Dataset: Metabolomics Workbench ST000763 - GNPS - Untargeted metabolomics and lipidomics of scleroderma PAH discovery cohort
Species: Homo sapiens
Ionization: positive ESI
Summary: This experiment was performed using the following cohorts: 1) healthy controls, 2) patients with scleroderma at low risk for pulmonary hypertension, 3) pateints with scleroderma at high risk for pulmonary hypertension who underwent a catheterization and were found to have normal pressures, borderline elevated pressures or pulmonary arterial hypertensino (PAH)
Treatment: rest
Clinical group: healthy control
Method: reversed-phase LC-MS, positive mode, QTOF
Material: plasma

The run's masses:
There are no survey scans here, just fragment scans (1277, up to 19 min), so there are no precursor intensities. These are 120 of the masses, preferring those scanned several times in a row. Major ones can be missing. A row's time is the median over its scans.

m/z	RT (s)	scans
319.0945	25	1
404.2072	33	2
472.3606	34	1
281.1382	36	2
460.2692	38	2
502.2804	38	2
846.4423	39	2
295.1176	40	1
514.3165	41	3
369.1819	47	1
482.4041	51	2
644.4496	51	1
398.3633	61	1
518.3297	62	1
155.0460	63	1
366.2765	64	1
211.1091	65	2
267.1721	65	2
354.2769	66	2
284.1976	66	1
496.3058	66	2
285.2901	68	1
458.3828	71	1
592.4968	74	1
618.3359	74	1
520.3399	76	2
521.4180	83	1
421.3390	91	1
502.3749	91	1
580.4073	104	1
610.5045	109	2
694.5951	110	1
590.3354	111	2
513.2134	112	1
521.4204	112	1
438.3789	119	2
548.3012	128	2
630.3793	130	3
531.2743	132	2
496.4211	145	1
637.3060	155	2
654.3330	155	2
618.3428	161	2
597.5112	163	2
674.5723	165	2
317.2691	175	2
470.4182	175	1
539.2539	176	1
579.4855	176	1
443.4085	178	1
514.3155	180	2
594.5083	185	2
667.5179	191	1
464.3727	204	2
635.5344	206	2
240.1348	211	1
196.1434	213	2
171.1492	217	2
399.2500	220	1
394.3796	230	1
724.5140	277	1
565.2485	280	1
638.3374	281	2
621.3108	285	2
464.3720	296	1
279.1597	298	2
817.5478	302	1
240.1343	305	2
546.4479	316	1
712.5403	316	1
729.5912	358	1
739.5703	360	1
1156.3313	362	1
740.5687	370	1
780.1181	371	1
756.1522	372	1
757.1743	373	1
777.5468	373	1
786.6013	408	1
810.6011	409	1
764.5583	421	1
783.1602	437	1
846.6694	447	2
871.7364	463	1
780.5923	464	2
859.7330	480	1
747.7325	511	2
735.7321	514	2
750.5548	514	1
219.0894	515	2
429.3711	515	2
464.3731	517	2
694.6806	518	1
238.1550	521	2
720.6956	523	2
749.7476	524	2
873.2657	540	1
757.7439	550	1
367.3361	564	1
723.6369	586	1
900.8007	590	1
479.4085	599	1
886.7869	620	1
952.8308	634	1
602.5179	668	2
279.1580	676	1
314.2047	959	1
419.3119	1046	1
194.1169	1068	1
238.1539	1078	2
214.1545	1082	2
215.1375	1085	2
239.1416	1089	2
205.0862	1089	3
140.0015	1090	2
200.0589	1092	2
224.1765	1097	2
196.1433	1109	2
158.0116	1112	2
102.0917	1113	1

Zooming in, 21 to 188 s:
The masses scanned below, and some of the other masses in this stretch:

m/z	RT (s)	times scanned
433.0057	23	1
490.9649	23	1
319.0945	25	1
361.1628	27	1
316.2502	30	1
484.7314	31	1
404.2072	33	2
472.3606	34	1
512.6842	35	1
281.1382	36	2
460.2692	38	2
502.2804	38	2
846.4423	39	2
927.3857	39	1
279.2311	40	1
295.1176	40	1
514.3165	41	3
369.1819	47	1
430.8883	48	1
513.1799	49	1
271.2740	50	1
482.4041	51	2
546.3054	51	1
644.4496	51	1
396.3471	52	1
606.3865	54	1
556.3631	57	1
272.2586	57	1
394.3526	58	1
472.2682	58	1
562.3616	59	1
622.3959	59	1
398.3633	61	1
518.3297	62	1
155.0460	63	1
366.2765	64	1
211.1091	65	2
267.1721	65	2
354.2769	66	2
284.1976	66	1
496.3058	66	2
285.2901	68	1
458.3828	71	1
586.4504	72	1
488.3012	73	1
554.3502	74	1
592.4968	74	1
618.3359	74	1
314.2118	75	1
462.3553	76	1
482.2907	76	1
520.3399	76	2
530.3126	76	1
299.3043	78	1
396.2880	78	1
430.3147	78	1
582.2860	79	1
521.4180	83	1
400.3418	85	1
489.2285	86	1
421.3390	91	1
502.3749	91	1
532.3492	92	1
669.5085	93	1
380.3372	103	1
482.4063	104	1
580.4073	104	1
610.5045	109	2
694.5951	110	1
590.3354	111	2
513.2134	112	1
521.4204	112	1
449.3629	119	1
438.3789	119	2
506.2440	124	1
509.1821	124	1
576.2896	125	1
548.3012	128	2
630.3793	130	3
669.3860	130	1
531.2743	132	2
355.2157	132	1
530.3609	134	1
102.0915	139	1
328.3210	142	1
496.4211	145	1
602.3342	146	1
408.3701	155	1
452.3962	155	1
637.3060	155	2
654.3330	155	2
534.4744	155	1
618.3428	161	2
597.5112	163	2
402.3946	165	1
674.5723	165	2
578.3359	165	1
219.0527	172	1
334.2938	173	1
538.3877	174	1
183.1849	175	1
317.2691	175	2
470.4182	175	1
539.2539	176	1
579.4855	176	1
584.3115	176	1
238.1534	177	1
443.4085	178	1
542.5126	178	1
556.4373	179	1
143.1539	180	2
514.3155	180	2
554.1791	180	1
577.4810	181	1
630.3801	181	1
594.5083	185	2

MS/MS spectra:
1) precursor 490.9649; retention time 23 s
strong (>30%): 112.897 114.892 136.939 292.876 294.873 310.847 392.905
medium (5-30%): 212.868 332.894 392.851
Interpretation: Reads as inorganic or metal-containing ion. Estimated probability 0.80.

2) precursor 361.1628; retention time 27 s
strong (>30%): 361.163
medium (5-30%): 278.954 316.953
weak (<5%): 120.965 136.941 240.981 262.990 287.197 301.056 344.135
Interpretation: Best ion formula, uncertain: C15H30KO7+. Another ion of the same compound would help confirm this.

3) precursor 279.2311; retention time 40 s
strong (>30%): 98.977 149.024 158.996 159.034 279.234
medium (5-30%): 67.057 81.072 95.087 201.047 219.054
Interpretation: Formula: undetermined. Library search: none.

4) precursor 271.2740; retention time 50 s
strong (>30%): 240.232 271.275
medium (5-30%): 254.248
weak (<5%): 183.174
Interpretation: Composition C16H35N2O+; not identified further. Estimated probability 1.00.
Peaks: m/z 183.174 C12H23O+ (loss of C4H12N2); m/z 240.232 C15H30NO+ (loss of CH5N); m/z 254.248 C16H32NO+ (loss of NH3); m/z 271.275 precursor

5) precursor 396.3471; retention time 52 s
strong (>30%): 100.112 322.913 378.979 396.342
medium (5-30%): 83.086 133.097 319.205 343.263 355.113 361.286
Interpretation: Composition C24H46NO3+; not identified further.

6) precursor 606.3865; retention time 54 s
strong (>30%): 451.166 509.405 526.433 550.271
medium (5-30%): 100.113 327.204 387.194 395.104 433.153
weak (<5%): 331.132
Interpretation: Neutral losses: SO3 to 526.433. By mass alone: 100.113 C6H14N+. Formula: undetermined. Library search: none.

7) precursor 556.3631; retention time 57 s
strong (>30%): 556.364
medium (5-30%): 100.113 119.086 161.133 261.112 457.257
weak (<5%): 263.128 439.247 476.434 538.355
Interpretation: Precursor ion composition C33H50NO6+; no structure assigned.
Peaks: m/z 100.113 C6H14N+; m/z 119.086 C9H11+; m/z 161.133 C12H17+; m/z 261.112 C15H17O4+; m/z 263.128 C15H19O4+; m/z 439.247 C27H35O5+ (loss of C6H15NO); m/z 457.257 C27H37O6+ (loss of C6H13N); m/z 538.355 C33H48NO5+ (loss of H2O); m/z 556.364 precursor

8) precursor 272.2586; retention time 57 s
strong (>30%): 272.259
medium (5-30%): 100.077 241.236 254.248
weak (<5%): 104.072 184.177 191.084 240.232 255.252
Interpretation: Ion C16H34NO2+, likely [M+H]+ of C16H33NO2; structure open. Estimated probability 0.91.
Possible structures for C16H33NO2 [M+H]+ (probability): 4-dodecyl-4-oxidomorpholin-4-ium, CCCCCCCCCCCC[N+]1([O-])CCOCC1, p=0.23; none of these, p=0.77
Peaks: m/z 100.077 C5H10NO+ (loss of C11H24O); m/z 240.232 C15H30NO+ (loss of CH4O); m/z 254.248 C16H32NO+ (loss of H2O); m/z 272.259 precursor

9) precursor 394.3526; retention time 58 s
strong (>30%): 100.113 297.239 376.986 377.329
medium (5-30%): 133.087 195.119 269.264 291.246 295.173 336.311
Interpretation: By mass alone: 133.087 C6H13O3+, 100.113 C6H14N+. Formula: undetermined. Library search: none.

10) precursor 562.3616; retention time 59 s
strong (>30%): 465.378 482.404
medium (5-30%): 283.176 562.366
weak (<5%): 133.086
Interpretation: Best ion formula, uncertain: C25H56NO10S+.

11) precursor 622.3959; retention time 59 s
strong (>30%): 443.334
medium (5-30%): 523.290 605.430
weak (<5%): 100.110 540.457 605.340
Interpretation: Formula candidates: C34H56NO9+ 0.35. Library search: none.

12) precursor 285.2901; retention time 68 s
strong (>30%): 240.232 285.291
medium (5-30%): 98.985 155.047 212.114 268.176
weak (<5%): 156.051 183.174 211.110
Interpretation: Ion C17H37N2O+, likely [M+H]+ of C17H36N2O; structure open. Estimated probability 0.92.
Possible structures for C17H36N2O [M+H]+ (probability): N-[3-(Dimethylamino)propyl]dodecanamide, CCCCCCCCCCCC(=O)NCCCN(C)C, p=0.29; N-[2-(dimethylamino)ethyl]tridecanamide, CCCCCCCCCCCCC(=O)NCCN(C)C, p=0.07; none of these, p=0.64
Peaks: m/z 240.232 C15H30NO+ (loss of C2H7N); m/z 285.291 precursor

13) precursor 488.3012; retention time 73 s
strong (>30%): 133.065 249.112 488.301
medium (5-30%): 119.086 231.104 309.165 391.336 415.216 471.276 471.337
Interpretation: Neutral losses: NH3 to 471.276. By mass alone: 119.086 C9H11+. Formula: undetermined. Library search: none.

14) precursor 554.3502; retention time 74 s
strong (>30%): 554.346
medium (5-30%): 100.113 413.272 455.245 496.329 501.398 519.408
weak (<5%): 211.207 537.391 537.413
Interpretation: Formula: undetermined. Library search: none.

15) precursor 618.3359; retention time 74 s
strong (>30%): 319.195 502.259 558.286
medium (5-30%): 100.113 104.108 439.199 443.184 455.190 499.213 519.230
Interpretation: By mass alone: 104.108 C5H14NO+, 100.113 C6H14N+. Possible markers: 104.108 (choline). Formula: undetermined. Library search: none.

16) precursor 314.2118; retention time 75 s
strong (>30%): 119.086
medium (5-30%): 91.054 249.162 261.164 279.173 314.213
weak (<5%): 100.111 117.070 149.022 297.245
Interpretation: Best ion formula, uncertain: C20H28NO2+. This spectrum alone may not be enough to confirm it. Estimated probability 0.63.
Peaks: m/z 91.054 C7H7+; m/z 100.111 C6H14N+; m/z 119.086 C9H11+ (loss of C11H17NO2); m/z 261.164 C20H21+ (loss of 2 H2O + NH3); m/z 314.213 precursor

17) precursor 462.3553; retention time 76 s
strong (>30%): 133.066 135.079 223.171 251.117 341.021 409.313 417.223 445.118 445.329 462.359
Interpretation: Best ion formula, uncertain: C28H48NO4+. A better scan would help confirm this.

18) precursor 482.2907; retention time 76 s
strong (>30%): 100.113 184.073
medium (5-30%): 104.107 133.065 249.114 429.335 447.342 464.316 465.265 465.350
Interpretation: By mass alone: 104.107 C5H14NO+, 100.113 C6H14N+. Possible markers: 104.107 (choline). Formula: undetermined. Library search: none.

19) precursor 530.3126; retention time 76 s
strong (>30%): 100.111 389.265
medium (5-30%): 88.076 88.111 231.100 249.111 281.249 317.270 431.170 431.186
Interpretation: By mass alone: 100.111 C6H14N+, 88.076 C4H10NO+. Formula: undetermined. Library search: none.

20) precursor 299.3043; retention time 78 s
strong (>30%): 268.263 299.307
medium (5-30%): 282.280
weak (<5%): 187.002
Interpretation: [M+H]+ of C18H38N2O; a weak lead is N-[3-(methylamino)propyl]tetradecanamide, CCCCCCCCCCCCCC(=O)NCCCNC or something close to it. Estimated probability 0.65.
Peaks: m/z 268.263 C17H34NO+ (loss of CH5N); m/z 282.280 C18H36NO+ (loss of NH3); m/z 299.307 precursor

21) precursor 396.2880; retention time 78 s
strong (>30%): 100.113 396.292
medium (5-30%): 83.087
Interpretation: By mass alone: 100.113 C6H14N+. Formula candidates: C26H38NO2+ 0.23. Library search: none.

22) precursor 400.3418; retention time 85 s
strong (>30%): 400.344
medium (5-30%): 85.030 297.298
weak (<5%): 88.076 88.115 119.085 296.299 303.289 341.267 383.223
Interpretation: By mass alone: 119.085 C9H11+, 88.076 C4H10NO+. Formula: undetermined. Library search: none.

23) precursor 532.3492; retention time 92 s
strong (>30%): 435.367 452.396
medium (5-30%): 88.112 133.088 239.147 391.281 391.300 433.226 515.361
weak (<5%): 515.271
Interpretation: [M+NH4]+ of C24H50O9S; a weak lead is CCCCCCCCCCCCCCOCCOCCOCCOCCOCCOS(=O)(=O)O or something close to it. Estimated probability 0.53.
Peaks: m/z 239.147 C14H23OS+; m/z 435.367 C24H51O6+ (loss of H3NO3S)

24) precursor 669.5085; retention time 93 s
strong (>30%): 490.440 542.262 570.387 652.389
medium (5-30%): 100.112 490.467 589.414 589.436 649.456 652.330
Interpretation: By mass alone: 100.112 C6H14N+. Formula: undetermined. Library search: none.

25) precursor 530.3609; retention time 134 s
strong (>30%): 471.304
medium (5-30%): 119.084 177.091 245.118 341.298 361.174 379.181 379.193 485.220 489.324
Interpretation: Best ion formula, uncertain: C28H53NO6P+.

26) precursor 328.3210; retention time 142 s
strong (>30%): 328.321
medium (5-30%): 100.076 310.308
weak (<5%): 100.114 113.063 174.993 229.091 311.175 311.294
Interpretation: Best ion formula, uncertain: C20H42NO2+. A better scan would help confirm this.

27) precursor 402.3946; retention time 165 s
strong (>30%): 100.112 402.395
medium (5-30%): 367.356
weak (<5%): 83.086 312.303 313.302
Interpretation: Composition C24H52NO3+; not identified further. Estimated probability 0.93.
Peaks: m/z 83.086 C6H11+; m/z 100.112 C6H14N+; m/z 367.356 C24H47O2+ (loss of H2O + NH3); m/z 402.395 precursor

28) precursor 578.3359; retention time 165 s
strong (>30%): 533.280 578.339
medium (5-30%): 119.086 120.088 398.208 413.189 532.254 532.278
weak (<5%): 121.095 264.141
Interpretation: Neutral losses: C2H7N to 533.280. By mass alone: 119.086 C9H11+. Formula: undetermined. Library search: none.

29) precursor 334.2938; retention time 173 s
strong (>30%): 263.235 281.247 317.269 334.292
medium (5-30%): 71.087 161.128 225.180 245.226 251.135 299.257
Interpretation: Neutral losses: NH3 to 317.269, H2O + NH3 to 299.257. Formula: undetermined. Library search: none.

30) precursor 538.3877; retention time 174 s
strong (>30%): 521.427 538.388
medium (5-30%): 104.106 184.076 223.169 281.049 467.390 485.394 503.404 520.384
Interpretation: Composition C27H57NO7P+; not identified further. A better scan would help confirm this.

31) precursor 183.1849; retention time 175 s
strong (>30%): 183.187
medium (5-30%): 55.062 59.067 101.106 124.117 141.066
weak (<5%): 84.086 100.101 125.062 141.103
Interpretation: Best ion formula, uncertain: C11H23N2+. A better scan would help confirm this.

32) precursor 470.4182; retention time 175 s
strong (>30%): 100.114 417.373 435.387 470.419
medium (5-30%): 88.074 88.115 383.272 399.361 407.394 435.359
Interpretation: Composition C28H56NO4+; not identified further. A better scan would help confirm this.

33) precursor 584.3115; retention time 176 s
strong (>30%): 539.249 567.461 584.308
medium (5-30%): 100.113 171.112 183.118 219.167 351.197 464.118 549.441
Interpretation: By mass alone: 100.113 C6H14N+. Formula: undetermined. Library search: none.

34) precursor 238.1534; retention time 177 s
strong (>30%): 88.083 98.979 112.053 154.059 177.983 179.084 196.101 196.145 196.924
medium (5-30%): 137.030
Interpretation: Formula: undetermined. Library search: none.

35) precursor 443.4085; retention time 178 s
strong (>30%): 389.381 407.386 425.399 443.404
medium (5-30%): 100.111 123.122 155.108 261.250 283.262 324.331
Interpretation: Neutral losses: H2O to 425.399, 2 H2O to 407.386. Formula: undetermined. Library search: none.

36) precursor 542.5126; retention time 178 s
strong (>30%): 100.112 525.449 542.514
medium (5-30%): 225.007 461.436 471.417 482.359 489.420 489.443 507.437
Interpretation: By mass alone: 100.112 C6H14N+. Formula: undetermined. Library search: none.

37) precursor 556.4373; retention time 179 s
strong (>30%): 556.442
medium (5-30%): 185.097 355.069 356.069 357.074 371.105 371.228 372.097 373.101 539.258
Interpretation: Ion C28H62NO9+, likely [M+NH4]+ of C28H58O9; structure open.

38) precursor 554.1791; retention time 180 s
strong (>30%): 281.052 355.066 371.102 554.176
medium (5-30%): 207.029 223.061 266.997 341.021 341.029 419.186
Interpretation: Reads as siloxane background ion. Estimated probability 0.95.

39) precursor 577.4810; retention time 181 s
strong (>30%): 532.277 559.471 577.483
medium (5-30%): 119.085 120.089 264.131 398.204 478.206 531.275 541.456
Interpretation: Best ion formula, uncertain: C36H65O5+. A better scan would help confirm this.

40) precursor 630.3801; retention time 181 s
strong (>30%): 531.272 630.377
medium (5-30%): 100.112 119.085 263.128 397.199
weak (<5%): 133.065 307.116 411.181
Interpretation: By mass alone: 119.085 C9H11+, 100.112 C6H14N+. Formula candidates: C39H52NO6+ 0.38; C32H57NO9P+ 0.13. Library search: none.

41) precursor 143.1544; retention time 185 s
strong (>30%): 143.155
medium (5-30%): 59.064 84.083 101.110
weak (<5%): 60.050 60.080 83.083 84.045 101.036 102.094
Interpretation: Best ion formula, uncertain: C8H19N2+. This spectrum alone may not be enough to confirm it.

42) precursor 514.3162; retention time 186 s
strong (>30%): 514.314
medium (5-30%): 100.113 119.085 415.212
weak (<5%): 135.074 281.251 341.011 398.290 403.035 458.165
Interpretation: By mass alone: 119.085 C9H11+, 100.113 C6H14N+. Formula candidates: C30H44NO6+ 0.45. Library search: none.

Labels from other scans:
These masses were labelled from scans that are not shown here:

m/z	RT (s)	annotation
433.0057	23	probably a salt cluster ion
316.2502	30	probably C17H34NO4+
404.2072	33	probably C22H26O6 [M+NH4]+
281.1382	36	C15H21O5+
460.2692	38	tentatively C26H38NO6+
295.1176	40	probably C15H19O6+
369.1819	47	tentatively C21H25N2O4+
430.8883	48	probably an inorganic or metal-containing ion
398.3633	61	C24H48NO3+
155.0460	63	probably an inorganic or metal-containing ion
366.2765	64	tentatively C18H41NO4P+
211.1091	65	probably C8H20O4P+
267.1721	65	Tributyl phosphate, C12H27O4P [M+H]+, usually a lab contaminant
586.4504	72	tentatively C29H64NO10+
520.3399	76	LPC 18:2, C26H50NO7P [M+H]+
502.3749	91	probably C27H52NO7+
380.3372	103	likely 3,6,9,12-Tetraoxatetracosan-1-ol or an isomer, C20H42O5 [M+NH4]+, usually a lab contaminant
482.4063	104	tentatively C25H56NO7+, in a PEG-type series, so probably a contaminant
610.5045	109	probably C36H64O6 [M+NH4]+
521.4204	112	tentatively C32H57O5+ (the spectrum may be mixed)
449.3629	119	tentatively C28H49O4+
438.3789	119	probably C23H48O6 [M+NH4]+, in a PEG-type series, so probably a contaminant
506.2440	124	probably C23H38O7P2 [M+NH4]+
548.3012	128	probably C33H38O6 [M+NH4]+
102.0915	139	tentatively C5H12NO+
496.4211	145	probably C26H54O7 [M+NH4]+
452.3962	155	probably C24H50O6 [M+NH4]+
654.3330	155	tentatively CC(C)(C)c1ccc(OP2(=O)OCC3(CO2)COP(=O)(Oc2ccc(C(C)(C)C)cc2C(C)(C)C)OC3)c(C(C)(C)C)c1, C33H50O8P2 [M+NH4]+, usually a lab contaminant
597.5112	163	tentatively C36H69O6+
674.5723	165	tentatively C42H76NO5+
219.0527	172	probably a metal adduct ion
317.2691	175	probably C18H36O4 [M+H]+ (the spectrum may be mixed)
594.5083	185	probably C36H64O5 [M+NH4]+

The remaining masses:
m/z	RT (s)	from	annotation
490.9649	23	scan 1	probably an inorganic or metal-containing ion
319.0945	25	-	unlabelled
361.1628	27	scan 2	tentatively C15H30KO7+
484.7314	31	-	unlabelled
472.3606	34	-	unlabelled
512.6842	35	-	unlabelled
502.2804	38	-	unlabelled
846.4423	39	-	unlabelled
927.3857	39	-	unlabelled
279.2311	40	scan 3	unlabelled
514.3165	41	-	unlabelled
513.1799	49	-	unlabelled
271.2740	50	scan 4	C16H35N2O+
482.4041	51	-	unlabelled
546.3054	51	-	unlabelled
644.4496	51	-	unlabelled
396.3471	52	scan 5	probably C24H46NO3+
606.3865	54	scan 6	unlabelled
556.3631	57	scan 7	C33H50NO6+
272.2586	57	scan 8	probably C16H33NO2 [M+H]+
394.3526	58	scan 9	unlabelled
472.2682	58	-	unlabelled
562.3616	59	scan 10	tentatively C25H56NO10S+
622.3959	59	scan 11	unlabelled
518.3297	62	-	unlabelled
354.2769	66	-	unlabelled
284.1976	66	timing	probably [M+NH4]+ of the molecule that gives 267.1721 (Tributyl phosphate), usually a lab contaminant
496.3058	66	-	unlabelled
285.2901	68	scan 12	probably C17H36N2O [M+H]+
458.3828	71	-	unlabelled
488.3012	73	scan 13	unlabelled
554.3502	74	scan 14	unlabelled
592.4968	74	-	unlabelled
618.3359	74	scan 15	unlabelled
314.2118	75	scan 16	tentatively C20H28NO2+
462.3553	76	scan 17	tentatively C28H48NO4+
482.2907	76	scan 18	unlabelled
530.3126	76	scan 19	unlabelled
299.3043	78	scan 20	tentatively N-[3-(methylamino)propyl]tetradecanamide or an isomer, C18H38N2O [M+H]+, usually a lab contaminant
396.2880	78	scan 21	unlabelled
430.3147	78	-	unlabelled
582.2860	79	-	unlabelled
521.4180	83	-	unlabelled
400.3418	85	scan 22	unlabelled
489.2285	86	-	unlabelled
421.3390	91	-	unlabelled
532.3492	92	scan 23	tentatively CCCCCCCCCCCCCCOCCOCCOCCOCCOCCOS(=O)(=O)O or an isomer, C24H50O9S [M+NH4]+, usually a lab contaminant
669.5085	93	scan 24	unlabelled
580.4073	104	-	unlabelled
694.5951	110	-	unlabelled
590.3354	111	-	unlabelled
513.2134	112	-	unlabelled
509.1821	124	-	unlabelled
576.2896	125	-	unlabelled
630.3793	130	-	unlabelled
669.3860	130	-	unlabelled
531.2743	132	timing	probably [M+H]+ of the molecule that gives 548.3012 (C33H38O6)
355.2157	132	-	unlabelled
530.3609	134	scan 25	tentatively C28H53NO6P+
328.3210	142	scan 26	tentatively C20H42NO2+
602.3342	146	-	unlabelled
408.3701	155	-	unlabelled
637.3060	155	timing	probably [M+H]+ of the molecule that gives 654.3330 (C33H50O8P2), usually a lab contaminant
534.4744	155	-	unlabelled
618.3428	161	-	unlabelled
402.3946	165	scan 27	C24H52NO3+
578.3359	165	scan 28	unlabelled
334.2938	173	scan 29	unlabelled
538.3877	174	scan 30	probably C27H57NO7P+
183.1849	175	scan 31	tentatively C11H23N2+
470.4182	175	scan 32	probably C28H56NO4+
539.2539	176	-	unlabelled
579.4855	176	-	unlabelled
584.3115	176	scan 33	unlabelled
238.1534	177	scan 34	unlabelled
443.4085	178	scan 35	unlabelled
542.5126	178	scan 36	unlabelled
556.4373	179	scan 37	probably C28H58O9 [M+NH4]+
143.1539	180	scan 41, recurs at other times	tentatively C8H19N2+ (perhaps background, or a peak's tail)
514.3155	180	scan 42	unlabelled
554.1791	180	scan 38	probably a siloxane background ion
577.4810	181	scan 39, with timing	probably [M+H]+ of the molecule that gives 594.5083 (C36H64O5)
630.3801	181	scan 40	unlabelled

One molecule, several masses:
- At 65 s, 2 masses probably come from one molecule, Tributyl phosphate (C12H27O4P), usually a lab contaminant: 267.1721 [M+H]+ and 284.1976 [M+NH4]+.
- At 128 s, 2 masses probably come from one molecule, C33H38O6: 548.3012 [M+NH4]+ and 531.2743 [M+H]+.
- At 155 s, 2 masses probably come from one molecule, tentatively CC(C)(C)c1ccc(OP2(=O)OCC3(CO2)COP(=O)(Oc2ccc(C(C)(C)C)cc2C(C)(C)C)OC3)c(C(C)(C)C)c1 (C33H50O8P2), usually a lab contaminant: 654.3330 [M+NH4]+ and 637.3060 [M+H]+.
- At 185 s, 2 masses probably come from one molecule, C36H64O5: 594.5083 [M+NH4]+ and 577.4810 [M+H]+.